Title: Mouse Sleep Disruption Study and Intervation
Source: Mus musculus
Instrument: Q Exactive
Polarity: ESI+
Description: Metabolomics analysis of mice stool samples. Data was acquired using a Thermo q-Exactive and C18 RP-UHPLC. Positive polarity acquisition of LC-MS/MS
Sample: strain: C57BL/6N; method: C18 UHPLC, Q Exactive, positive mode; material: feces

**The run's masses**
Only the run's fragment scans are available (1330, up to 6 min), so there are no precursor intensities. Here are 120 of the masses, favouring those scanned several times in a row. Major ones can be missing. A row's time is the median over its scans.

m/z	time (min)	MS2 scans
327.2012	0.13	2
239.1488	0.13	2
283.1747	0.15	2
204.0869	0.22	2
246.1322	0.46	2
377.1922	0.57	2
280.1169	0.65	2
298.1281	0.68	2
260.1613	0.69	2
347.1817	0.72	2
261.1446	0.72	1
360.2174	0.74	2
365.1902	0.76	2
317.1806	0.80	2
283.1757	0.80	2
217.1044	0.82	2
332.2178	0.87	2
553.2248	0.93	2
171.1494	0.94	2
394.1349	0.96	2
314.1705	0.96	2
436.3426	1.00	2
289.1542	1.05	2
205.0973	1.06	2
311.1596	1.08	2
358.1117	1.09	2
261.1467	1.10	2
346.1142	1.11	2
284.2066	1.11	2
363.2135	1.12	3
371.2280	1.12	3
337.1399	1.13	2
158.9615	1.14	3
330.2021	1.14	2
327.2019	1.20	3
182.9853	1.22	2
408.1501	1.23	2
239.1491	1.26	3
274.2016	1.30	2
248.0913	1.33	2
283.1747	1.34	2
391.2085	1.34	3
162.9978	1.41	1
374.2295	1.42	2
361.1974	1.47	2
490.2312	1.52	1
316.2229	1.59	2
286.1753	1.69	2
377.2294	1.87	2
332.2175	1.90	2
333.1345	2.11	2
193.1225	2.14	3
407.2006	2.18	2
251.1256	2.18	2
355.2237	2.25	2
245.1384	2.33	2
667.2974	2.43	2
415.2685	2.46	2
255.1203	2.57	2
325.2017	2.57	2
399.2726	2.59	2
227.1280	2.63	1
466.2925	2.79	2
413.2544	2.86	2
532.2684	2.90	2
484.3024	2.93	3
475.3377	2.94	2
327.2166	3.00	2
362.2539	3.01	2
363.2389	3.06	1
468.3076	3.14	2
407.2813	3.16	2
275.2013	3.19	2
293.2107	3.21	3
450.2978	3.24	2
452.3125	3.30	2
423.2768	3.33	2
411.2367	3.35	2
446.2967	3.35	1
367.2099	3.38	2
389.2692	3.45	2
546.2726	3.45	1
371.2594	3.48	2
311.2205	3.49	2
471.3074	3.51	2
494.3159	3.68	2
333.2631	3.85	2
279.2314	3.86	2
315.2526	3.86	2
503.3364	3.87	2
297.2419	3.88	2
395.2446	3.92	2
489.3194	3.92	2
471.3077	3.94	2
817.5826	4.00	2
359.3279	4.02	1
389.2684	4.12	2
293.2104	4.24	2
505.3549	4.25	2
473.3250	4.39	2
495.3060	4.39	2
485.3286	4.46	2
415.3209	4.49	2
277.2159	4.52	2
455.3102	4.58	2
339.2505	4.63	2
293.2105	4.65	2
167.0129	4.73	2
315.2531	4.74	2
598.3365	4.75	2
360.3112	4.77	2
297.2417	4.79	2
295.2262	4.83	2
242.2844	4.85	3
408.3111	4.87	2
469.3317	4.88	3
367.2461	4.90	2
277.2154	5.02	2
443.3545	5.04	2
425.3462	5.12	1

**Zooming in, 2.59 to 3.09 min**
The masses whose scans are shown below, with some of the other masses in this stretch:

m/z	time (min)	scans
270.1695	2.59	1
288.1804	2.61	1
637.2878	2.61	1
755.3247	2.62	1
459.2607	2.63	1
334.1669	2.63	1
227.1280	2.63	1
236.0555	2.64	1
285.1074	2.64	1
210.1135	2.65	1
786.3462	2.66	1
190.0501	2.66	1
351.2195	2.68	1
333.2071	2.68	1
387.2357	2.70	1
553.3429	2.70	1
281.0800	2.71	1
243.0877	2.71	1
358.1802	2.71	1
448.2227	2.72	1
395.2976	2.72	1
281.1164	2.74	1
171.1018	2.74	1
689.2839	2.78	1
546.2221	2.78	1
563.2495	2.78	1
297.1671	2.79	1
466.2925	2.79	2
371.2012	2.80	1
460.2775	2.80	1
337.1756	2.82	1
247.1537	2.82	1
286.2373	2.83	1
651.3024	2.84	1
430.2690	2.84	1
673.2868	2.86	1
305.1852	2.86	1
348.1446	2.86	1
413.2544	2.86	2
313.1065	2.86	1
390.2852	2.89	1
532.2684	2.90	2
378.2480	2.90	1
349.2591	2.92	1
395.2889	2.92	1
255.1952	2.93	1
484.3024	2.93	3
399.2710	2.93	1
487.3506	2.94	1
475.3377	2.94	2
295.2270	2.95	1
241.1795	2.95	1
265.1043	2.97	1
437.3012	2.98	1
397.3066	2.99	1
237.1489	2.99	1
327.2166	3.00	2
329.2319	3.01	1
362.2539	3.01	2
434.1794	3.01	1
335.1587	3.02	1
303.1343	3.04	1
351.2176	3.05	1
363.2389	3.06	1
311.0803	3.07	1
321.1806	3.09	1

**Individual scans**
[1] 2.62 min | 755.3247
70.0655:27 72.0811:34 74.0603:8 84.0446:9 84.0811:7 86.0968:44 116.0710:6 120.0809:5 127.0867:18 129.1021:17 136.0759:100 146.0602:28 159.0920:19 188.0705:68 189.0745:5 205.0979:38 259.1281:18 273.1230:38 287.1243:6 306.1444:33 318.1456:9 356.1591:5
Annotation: Ion formula probably C36H47N6O12+.
Peaks:
  m/z 318.1456 C16H20N3O4+
  m/z 306.1444 C15H20N3O4+
  m/z 273.1230 C15H17N2O3+
  m/z 205.0979 C11H13N2O2+
  m/z 188.0705 C11H10NO2+
  m/z 159.0920 C10H11N2+
  m/z 146.0602 C9H8NO+
  m/z 136.0759 C8H10NO+
  m/z 129.1021 C6H13N2O+
  m/z 127.0867 C6H11N2O+
  m/z 120.0809 C8H10N+
  m/z 116.0710 C5H10NO2+
  m/z 86.0968 C5H12N+
  m/z 84.0811 C5H10N+
  m/z 84.0446 C4H6NO+
  m/z 74.0603 C3H8NO+
  m/z 72.0811 C4H10N+
  m/z 70.0655 C4H8N+

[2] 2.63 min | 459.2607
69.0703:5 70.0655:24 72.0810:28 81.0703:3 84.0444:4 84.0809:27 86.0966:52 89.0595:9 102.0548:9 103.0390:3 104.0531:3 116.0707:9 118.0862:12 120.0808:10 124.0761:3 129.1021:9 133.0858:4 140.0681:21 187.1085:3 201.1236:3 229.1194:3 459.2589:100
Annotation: Ion formula probably C24H35N4O5+. The call may need more than this one scan.
Candidates for C24H34N4O5 [M+H]+, with the chance of each:
  CC(C)C(N)C(=O)N1CCCC1C(=O)N1CCCC1C(=O)NC(Cc1ccccc1)C(=O)O (in silico) 0.12
  something else 0.88
Peaks:
  m/z 459.2589 C24H35N4O5+ (precursor)
  m/z 229.1194 C10H17N2O4+
  m/z 201.1236 C9H17N2O3+
  m/z 187.1085 C8H15N2O3+
  m/z 129.1021 C6H13N2O+
  m/z 124.0761 C7H10NO+
  m/z 120.0808 C8H10N+
  m/z 118.0862 C5H12NO2+
  m/z 116.0707 C5H10NO2+
  m/z 103.0390 C4H7O3+
  m/z 102.0548 C4H8NO2+
  m/z 86.0966 C5H12N+
  m/z 84.0809 C5H10N+
  m/z 84.0444 C4H6NO+
  m/z 81.0703 C6H9+
  m/z 72.0810 C4H10N+
  m/z 70.0655 C4H8N+
  m/z 69.0703 C5H9+

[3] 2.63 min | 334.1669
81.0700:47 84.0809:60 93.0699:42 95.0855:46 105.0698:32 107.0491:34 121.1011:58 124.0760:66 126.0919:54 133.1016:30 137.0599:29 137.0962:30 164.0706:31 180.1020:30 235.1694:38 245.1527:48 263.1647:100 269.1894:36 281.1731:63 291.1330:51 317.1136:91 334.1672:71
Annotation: Ion formula probably C18H24NO5+. A better scan would help confirm this.
Peaks:
  m/z 334.1672 C18H24NO5+ (precursor)
  m/z 263.1647 C16H23O3+
  m/z 245.1527 C16H21O2+
  m/z 235.1694 C15H23O2+
  m/z 180.1020 C10H14NO2+
  m/z 164.0706 C9H10NO2+
  m/z 137.0962 C9H13O+
  m/z 137.0599 C8H9O2+
  m/z 133.1016 C10H13+
  m/z 107.0491 C7H7O+
  m/z 105.0698 C8H9+
  m/z 95.0855 C7H11+
  m/z 93.0699 C7H9+
  m/z 81.0700 C6H9+

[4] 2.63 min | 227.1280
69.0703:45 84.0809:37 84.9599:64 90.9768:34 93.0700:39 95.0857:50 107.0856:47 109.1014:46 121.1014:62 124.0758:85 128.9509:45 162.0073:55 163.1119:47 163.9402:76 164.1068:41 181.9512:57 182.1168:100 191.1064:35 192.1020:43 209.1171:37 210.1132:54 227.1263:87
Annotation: Precursor loses H2O to 209.1171, 2 H2O to 191.1064, CH2O2 + H2O to 163.1119, C5H8O4 to 95.0857. Fragments with one fitting formula: 163.1119 C11H15O+, 109.1014 C8H13+, 107.0856 C8H11+, 95.0857 C7H11+, 93.0700 C7H9+, 84.0809 C5H10N+, 69.0703 C5H9+.

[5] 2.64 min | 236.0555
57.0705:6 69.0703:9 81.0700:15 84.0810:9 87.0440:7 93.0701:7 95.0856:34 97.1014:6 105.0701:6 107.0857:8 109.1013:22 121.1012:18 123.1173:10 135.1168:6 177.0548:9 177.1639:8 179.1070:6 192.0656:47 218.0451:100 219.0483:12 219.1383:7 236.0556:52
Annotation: Ion formula probably C11H10NO5+.
Peaks:
  m/z 236.0556 C11H10NO5+ (precursor)
  m/z 218.0451 C11H8NO4+
  m/z 192.0656 C10H10NO3+
  m/z 177.0548 C10H9O3+
  m/z 105.0701 C8H9+

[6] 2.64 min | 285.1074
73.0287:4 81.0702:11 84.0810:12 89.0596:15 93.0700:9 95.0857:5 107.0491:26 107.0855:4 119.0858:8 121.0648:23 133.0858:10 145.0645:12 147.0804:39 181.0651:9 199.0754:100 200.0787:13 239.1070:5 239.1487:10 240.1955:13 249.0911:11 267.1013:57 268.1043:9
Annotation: Fragments with one fitting formula: 119.0858 C9H11+, 93.0700 C7H9+, 89.0596 C4H9O2+, 84.0810 C5H10N+, 81.0702 C6H9+.

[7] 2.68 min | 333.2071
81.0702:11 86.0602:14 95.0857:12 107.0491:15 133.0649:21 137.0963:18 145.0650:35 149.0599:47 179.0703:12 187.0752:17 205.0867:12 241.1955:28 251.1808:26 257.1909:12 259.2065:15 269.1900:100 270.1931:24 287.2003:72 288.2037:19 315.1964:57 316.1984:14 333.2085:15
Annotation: The ion is C20H29O4+.
Peaks:
  m/z 333.2085 C20H29O4+ (precursor)
  m/z 315.1964 C20H27O3+
  m/z 287.2003 C19H27O2+
  m/z 269.1900 C19H25O+
  m/z 259.2065 C18H27O+
  m/z 257.1909 C18H25O+
  m/z 251.1808 C19H23+
  m/z 241.1955 C18H25+
  m/z 205.0867 C12H13O3+
  m/z 187.0752 C12H11O2+
  m/z 179.0703 C10H11O3+
  m/z 149.0599 C9H9O2+
  m/z 145.0650 C10H9O+
  m/z 137.0963 C9H13O+
  m/z 133.0649 C9H9O+
  m/z 107.0491 C7H7O+
  m/z 95.0857 C7H11+
  m/z 81.0702 C6H9+

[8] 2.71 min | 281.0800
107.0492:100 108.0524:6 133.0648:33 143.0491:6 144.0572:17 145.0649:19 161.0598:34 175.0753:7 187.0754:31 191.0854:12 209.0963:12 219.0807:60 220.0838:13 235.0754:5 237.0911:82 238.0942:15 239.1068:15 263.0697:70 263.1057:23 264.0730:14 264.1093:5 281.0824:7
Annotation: Likely formula C17H12O4 ([M+H]+, ion C17H13O4+).
Peaks:
  m/z 281.0824 C17H13O4+ (precursor)
  m/z 263.0697 C17H11O3+
  m/z 237.0911 C16H13O2+
  m/z 235.0754 C16H11O2+
  m/z 219.0807 C16H11O+
  m/z 209.0963 C15H13O+
  m/z 191.0854 C15H11+
  m/z 161.0598 C10H9O2+
  m/z 145.0649 C10H9O+
  m/z 144.0572 C10H8O+•
  m/z 143.0491 C10H7O+
  m/z 133.0648 C9H9O+
  m/z 107.0492 C7H7O+

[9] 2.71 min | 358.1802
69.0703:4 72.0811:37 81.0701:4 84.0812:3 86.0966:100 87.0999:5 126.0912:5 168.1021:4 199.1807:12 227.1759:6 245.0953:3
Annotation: Formula candidates: C24H24NO2+ 0.63; C16H28N3O4S+ 0.13. Assuming C24H24NO2+: fragments: 168.1021 C9H14NO2+, 126.0912 C7H12NO+, 86.0966 C5H12N+, 81.0701 C6H9+, 72.0811 C4H10N+.

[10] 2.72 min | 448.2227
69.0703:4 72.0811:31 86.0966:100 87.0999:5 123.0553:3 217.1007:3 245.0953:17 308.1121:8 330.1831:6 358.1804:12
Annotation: Fragments with one fitting formula: 86.0966 C5H12N+, 72.0811 C4H10N+. Formula candidates: C26H30N3O4+ 0.40.

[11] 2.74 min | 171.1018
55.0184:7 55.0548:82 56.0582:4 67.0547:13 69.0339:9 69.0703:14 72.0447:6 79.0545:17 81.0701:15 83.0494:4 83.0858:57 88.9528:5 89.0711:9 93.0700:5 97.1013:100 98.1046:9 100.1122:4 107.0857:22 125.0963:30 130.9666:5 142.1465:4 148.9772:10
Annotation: The ion is C9H15O3+.
Peaks:
  m/z 125.0963 C8H13O+
  m/z 107.0857 C8H11+
  m/z 97.1013 C7H13+
  m/z 93.0700 C7H9+
  m/z 83.0858 C6H11+
  m/z 83.0494 C5H7O+
  m/z 81.0701 C6H9+
  m/z 79.0545 C6H7+
  m/z 69.0703 C5H9+
  m/z 69.0339 C4H5O+
  m/z 67.0547 C5H7+
  m/z 55.0548 C4H7+
  m/z 55.0184 C3H3O+

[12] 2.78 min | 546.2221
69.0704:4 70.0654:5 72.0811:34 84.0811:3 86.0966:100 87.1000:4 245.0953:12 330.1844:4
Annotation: Fragments with one fitting formula: 86.0966 C5H12N+, 72.0811 C4H10N+.

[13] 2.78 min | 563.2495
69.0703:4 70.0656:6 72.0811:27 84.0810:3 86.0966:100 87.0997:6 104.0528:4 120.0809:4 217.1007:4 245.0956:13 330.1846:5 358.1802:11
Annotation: Fragments with one fitting formula: 86.0966 C5H12N+, 72.0811 C4H10N+, 70.0656 C4H8N+.

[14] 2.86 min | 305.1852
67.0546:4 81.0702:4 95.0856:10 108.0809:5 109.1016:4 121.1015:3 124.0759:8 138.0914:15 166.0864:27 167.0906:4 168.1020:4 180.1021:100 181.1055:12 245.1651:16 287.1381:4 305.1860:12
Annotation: The ion is C17H25N2O3+.
Peaks:
  m/z 305.1860 C17H25N2O3+ (precursor)
  m/z 245.1651 C15H21N2O+
  m/z 180.1021 C10H14NO2+
  m/z 168.1020 C9H14NO2+
  m/z 166.0864 C9H12NO2+
  m/z 138.0914 C8H12NO+
  m/z 124.0759 C7H10NO+
  m/z 108.0809 C7H10N+
  m/z 95.0856 C7H11+
  m/z 81.0702 C6H9+
  m/z 67.0546 C5H7+

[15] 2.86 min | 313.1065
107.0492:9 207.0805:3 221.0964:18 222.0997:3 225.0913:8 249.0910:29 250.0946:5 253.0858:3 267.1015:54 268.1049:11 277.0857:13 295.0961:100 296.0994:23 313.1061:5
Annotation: Likely formula C18H16O5 ([M+H]+, ion C18H17O5+).
Peaks:
  m/z 313.1061 C18H17O5+ (precursor)
  m/z 295.0961 C18H15O4+
  m/z 277.0857 C18H13O3+
  m/z 267.1015 C17H15O3+
  m/z 249.0910 C17H13O2+
  m/z 225.0913 C15H13O2+
  m/z 221.0964 C16H13O+
  m/z 107.0492 C7H7O+

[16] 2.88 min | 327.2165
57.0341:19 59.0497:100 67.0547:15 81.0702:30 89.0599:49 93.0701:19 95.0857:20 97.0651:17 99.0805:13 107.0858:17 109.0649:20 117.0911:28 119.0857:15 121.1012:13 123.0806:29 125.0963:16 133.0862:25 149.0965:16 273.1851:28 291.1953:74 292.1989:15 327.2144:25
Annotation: The ion is C18H31O5+.
Peaks:
  m/z 327.2144 C18H31O5+ (precursor)
  m/z 291.1953 C18H27O3+
  m/z 273.1851 C18H25O2+
  m/z 149.0965 C10H13O+
  m/z 125.0963 C8H13O+
  m/z 123.0806 C8H11O+
  m/z 119.0857 C9H11+
  m/z 117.0911 C6H13O2+
  m/z 109.0649 C7H9O+
  m/z 107.0858 C8H11+
  m/z 99.0805 C6H11O+
  m/z 97.0651 C6H9O+
  m/z 95.0857 C7H11+
  m/z 93.0701 C7H9+
  m/z 81.0702 C6H9+
  m/z 67.0547 C5H7+
  m/z 59.0497 C3H7O+
  m/z 57.0341 C3H5O+

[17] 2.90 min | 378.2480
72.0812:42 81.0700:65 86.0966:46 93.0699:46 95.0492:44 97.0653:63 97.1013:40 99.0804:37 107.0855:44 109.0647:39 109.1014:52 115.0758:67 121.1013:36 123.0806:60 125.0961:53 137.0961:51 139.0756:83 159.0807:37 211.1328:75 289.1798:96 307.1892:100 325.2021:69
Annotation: The ion is C18H36NO7+.
Peaks:
  m/z 325.2021 C18H29O5+
  m/z 307.1892 C18H27O4+
  m/z 289.1798 C18H25O3+
  m/z 159.0807 C11H11O+
  m/z 139.0756 C8H11O2+
  m/z 137.0961 C9H13O+
  m/z 125.0961 C8H13O+
  m/z 123.0806 C8H11O+
  m/z 115.0758 C6H11O2+
  m/z 109.1014 C8H13+
  m/z 109.0647 C7H9O+
  m/z 107.0855 C8H11+
  m/z 99.0804 C6H11O+
  m/z 97.1013 C7H13+
  m/z 97.0653 C6H9O+
  m/z 95.0492 C6H7O+
  m/z 93.0699 C7H9+
  m/z 81.0700 C6H9+

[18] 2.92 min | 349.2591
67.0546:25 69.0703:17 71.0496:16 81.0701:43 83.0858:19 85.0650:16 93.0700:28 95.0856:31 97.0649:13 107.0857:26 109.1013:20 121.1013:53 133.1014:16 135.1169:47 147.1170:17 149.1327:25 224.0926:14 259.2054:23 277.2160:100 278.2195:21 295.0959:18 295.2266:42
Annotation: Likely formula C18H36O6 ([M+H]+, ion C18H37O6+). Class: Fatty Acyls.
Candidates for C18H36O6 [M+H]+, with the chance of each:
  9,10,12,13-Tetrahydroxyoctadecanoic acid, CCCCCC(O)C(O)CC(O)C(O)CCCCCCCC(=O)O 0.19
  O=C(O)CCCCCCCC(O)CCC(O)C(O)CCCCCO (in silico) 0.05
  something else 0.76
Peaks:
  m/z 295.2266 C18H31O3+
  m/z 277.2160 C18H29O2+
  m/z 259.2054 C18H27O+
  m/z 149.1327 C11H17+
  m/z 147.1170 C11H15+
  m/z 135.1169 C10H15+
  m/z 133.1014 C10H13+
  m/z 109.1013 C8H13+
  m/z 107.0857 C8H11+
  m/z 97.0649 C6H9O+
  m/z 95.0856 C7H11+
  m/z 93.0700 C7H9+
  m/z 85.0650 C5H9O+
  m/z 83.0858 C6H11+
  m/z 81.0701 C6H9+
  m/z 71.0496 C4H7O+
  m/z 69.0703 C5H9+
  m/z 67.0546 C5H7+

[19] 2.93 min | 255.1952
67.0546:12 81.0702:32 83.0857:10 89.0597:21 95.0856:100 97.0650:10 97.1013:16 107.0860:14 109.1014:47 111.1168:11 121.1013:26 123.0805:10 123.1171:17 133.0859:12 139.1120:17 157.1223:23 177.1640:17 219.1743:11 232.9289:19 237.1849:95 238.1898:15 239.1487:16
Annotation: The ion is C15H27O3+.
Peaks:
  m/z 237.1849 C15H25O2+
  m/z 219.1743 C15H23O+
  m/z 177.1640 C13H21+
  m/z 157.1223 C9H17O2+
  m/z 139.1120 C9H15O+
  m/z 123.1171 C9H15+
  m/z 123.0805 C8H11O+
  m/z 111.1168 C8H15+
  m/z 109.1014 C8H13+
  m/z 107.0860 C8H11+
  m/z 97.1013 C7H13+
  m/z 97.0650 C6H9O+
  m/z 95.0856 C7H11+
  m/z 83.0857 C6H11+
  m/z 81.0702 C6H9+
  m/z 67.0546 C5H7+

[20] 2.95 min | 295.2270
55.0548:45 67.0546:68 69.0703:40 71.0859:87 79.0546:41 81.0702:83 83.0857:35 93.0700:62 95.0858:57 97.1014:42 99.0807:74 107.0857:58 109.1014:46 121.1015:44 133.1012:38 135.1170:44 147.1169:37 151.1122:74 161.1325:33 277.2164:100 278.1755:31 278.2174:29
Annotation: Precursor loses H2O to 277.2164. Fragments with one fitting formula: 161.1325 C12H17+, 151.1122 C10H15O+, 147.1169 C11H15+, 135.1170 C10H15+, 133.1012 C10H13+, 109.1014 C8H13+, 107.0857 C8H11+, 99.0807 C6H11O+, 97.1014 C7H13+, 95.0858 C7H11+, 93.0700 C7H9+, 83.0857 C6H11+, 81.0702 C6H9+, 79.0546 C6H7+, 71.0859 C5H11+, 69.0703 C5H9+, 67.0546 C5H7+, 55.0548 C4H7+.

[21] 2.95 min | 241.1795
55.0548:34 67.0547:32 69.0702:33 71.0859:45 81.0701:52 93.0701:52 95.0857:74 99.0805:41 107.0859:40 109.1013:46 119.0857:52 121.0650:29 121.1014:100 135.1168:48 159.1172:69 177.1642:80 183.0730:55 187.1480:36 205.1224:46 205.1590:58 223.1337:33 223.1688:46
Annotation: Likely formula C14H24O3 ([M+H]+, ion C14H25O3+).
Peaks:
  m/z 223.1688 C14H23O2+
  m/z 205.1590 C14H21O+
  m/z 187.1480 C14H19+
  m/z 177.1642 C13H21+
  m/z 159.1172 C12H15+
  m/z 135.1168 C10H15+
  m/z 121.0650 C8H9O+
  m/z 119.0857 C9H11+
  m/z 109.1013 C8H13+
  m/z 107.0859 C8H11+
  m/z 99.0805 C6H11O+
  m/z 95.0857 C7H11+
  m/z 93.0701 C7H9+
  m/z 81.0701 C6H9+
  m/z 71.0859 C5H11+
  m/z 69.0702 C5H9+
  m/z 67.0547 C5H7+
  m/z 55.0548 C4H7+

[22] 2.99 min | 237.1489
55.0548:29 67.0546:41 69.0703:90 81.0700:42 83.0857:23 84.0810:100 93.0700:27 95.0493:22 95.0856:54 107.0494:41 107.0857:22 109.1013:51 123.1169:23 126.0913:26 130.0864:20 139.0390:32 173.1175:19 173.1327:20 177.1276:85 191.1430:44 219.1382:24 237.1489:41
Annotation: Precursor loses H2O to 219.1382, CH2O2 to 191.1430, C2H4O2 to 177.1276, CH2O2 + H2O to 173.1327. Fragments with one fitting formula: 173.1327 C13H17+, 123.1169 C9H15+, 109.1013 C8H13+, 107.0857 C8H11+, 107.0494 C7H7O+, 95.0856 C7H11+, 95.0493 C6H7O+, 93.0700 C7H9+, 84.0810 C5H10N+, 83.0857 C6H11+, 81.0700 C6H9+, 69.0703 C5H9+, 67.0546 C5H7+, 55.0548 C4H7+.

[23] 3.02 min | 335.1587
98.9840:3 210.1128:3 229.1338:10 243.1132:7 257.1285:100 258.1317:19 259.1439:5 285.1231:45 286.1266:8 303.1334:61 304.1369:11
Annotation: Likely formula C17H22N2O5 ([M+H]+, ion C17H23N2O5+).
Peaks:
  m/z 303.1334 C16H19N2O4+
  m/z 285.1231 C16H17N2O3+
  m/z 259.1439 C15H19N2O2+
  m/z 257.1285 C15H17N2O2+
  m/z 243.1132 C14H15N2O2+
  m/z 229.1338 C14H17N2O+

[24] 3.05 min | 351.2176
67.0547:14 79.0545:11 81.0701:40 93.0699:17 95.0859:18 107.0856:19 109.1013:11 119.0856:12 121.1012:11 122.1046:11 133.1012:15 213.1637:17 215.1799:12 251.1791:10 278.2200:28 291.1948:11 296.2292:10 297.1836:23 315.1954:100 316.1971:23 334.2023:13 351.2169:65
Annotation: Likely formula C20H30O5 ([M+H]+, ion C20H31O5+).
Peaks:
  m/z 351.2169 C20H31O5+ (precursor)
  m/z 315.1954 C20H27O3+
  m/z 297.1836 C20H25O2+
  m/z 291.1948 C18H27O3+
  m/z 251.1791 C19H23+
  m/z 215.1799 C16H23+
  m/z 213.1637 C16H21+
  m/z 133.1012 C10H13+
  m/z 119.0856 C9H11+
  m/z 109.1013 C8H13+
  m/z 107.0856 C8H11+
  m/z 95.0859 C7H11+
  m/z 93.0699 C7H9+
  m/z 81.0701 C6H9+
  m/z 79.0545 C6H7+
  m/z 67.0547 C5H7+

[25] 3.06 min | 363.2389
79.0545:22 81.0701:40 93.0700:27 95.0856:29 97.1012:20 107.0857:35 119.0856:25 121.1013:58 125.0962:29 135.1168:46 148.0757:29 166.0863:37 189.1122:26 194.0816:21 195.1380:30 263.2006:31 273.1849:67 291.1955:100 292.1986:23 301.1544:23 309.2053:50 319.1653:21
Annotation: Likely formula C18H34O7 ([M+H]+, ion C18H35O7+).
Peaks:
  m/z 309.2053 C18H29O4+
  m/z 291.1955 C18H27O3+
  m/z 273.1849 C18H25O2+
  m/z 263.2006 C17H27O2+
  m/z 195.1380 C12H19O2+
  m/z 189.1122 C9H17O4+
  m/z 135.1168 C10H15+
  m/z 125.0962 C8H13O+
  m/z 119.0856 C9H11+
  m/z 107.0857 C8H11+
  m/z 97.1012 C7H13+
  m/z 95.0856 C7H11+
  m/z 93.0700 C7H9+
  m/z 81.0701 C6H9+
  m/z 79.0545 C6H7+

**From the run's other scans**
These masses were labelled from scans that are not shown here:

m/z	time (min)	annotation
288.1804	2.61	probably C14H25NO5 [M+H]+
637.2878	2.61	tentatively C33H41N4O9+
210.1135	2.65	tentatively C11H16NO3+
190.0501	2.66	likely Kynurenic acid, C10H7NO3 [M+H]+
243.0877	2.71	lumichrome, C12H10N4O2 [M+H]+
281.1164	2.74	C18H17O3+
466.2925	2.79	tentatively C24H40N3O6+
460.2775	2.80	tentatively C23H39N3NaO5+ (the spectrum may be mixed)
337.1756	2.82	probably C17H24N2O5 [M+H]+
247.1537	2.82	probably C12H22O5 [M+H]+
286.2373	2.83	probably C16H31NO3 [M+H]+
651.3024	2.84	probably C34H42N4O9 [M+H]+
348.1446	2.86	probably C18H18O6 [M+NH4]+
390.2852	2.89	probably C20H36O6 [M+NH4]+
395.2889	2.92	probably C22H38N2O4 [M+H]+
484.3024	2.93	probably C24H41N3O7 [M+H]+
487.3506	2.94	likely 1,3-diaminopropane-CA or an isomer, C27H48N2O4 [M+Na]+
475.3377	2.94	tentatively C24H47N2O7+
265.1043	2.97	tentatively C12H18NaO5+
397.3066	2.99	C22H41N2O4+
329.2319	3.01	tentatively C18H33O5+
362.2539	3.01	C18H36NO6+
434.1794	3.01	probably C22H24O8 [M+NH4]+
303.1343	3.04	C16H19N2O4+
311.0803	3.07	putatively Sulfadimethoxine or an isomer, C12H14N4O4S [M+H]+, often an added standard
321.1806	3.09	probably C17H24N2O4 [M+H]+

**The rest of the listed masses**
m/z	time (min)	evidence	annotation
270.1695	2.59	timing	probably [M+H-H2O]+ of the molecule that gives 288.1804 (C14H25NO5)
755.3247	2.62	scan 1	tentatively C36H47N6O12+
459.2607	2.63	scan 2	tentatively C24H35N4O5+
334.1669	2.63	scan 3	tentatively C18H24NO5+
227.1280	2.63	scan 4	unknown
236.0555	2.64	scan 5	tentatively C11H10NO5+
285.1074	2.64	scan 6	unknown
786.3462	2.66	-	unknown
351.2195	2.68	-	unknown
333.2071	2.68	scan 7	C20H29O4+
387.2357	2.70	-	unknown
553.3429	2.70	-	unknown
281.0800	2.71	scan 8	probably C17H12O4 [M+H]+
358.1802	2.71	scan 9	unknown
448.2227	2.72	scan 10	unknown
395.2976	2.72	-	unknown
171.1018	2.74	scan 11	C9H15O3+
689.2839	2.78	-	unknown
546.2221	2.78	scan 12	unknown
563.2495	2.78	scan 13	unknown
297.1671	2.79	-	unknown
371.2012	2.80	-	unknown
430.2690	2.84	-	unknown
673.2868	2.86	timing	probably [M+Na]+ of the molecule that gives 651.3024 (C34H42N4O9)
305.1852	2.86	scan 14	C17H25N2O3+
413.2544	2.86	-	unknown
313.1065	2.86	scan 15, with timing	probably [M+H-H2O]+ of the molecule that gives 348.1446 (C18H18O6)
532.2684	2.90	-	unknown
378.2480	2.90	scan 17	C18H36NO7+
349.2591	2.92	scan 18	probably C18H36O6 [M+H]+
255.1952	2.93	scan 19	C15H27O3+
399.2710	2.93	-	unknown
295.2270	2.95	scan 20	unknown
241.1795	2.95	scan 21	probably C14H24O3 [M+H]+
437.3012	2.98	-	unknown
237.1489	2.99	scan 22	unknown
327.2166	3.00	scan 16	C18H31O5+
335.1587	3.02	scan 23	probably C17H22N2O5 [M+H]+
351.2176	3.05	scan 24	probably C20H30O5 [M+H]+
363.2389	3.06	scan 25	probably C18H34O7 [M+H]+

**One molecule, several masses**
- At 2.61 min, 2 masses probably come from one molecule, C14H25NO5: 288.1804 [M+H]+ and 270.1695 [M+H-H2O]+.
- At 2.84 min, 2 masses probably come from one molecule, C34H42N4O9: 651.3024 [M+H]+ and 673.2868 [M+Na]+.
- At 2.86 min, 2 masses probably come from one molecule, C18H18O6: 348.1446 [M+NH4]+ and 313.1065 [M+H-H2O]+.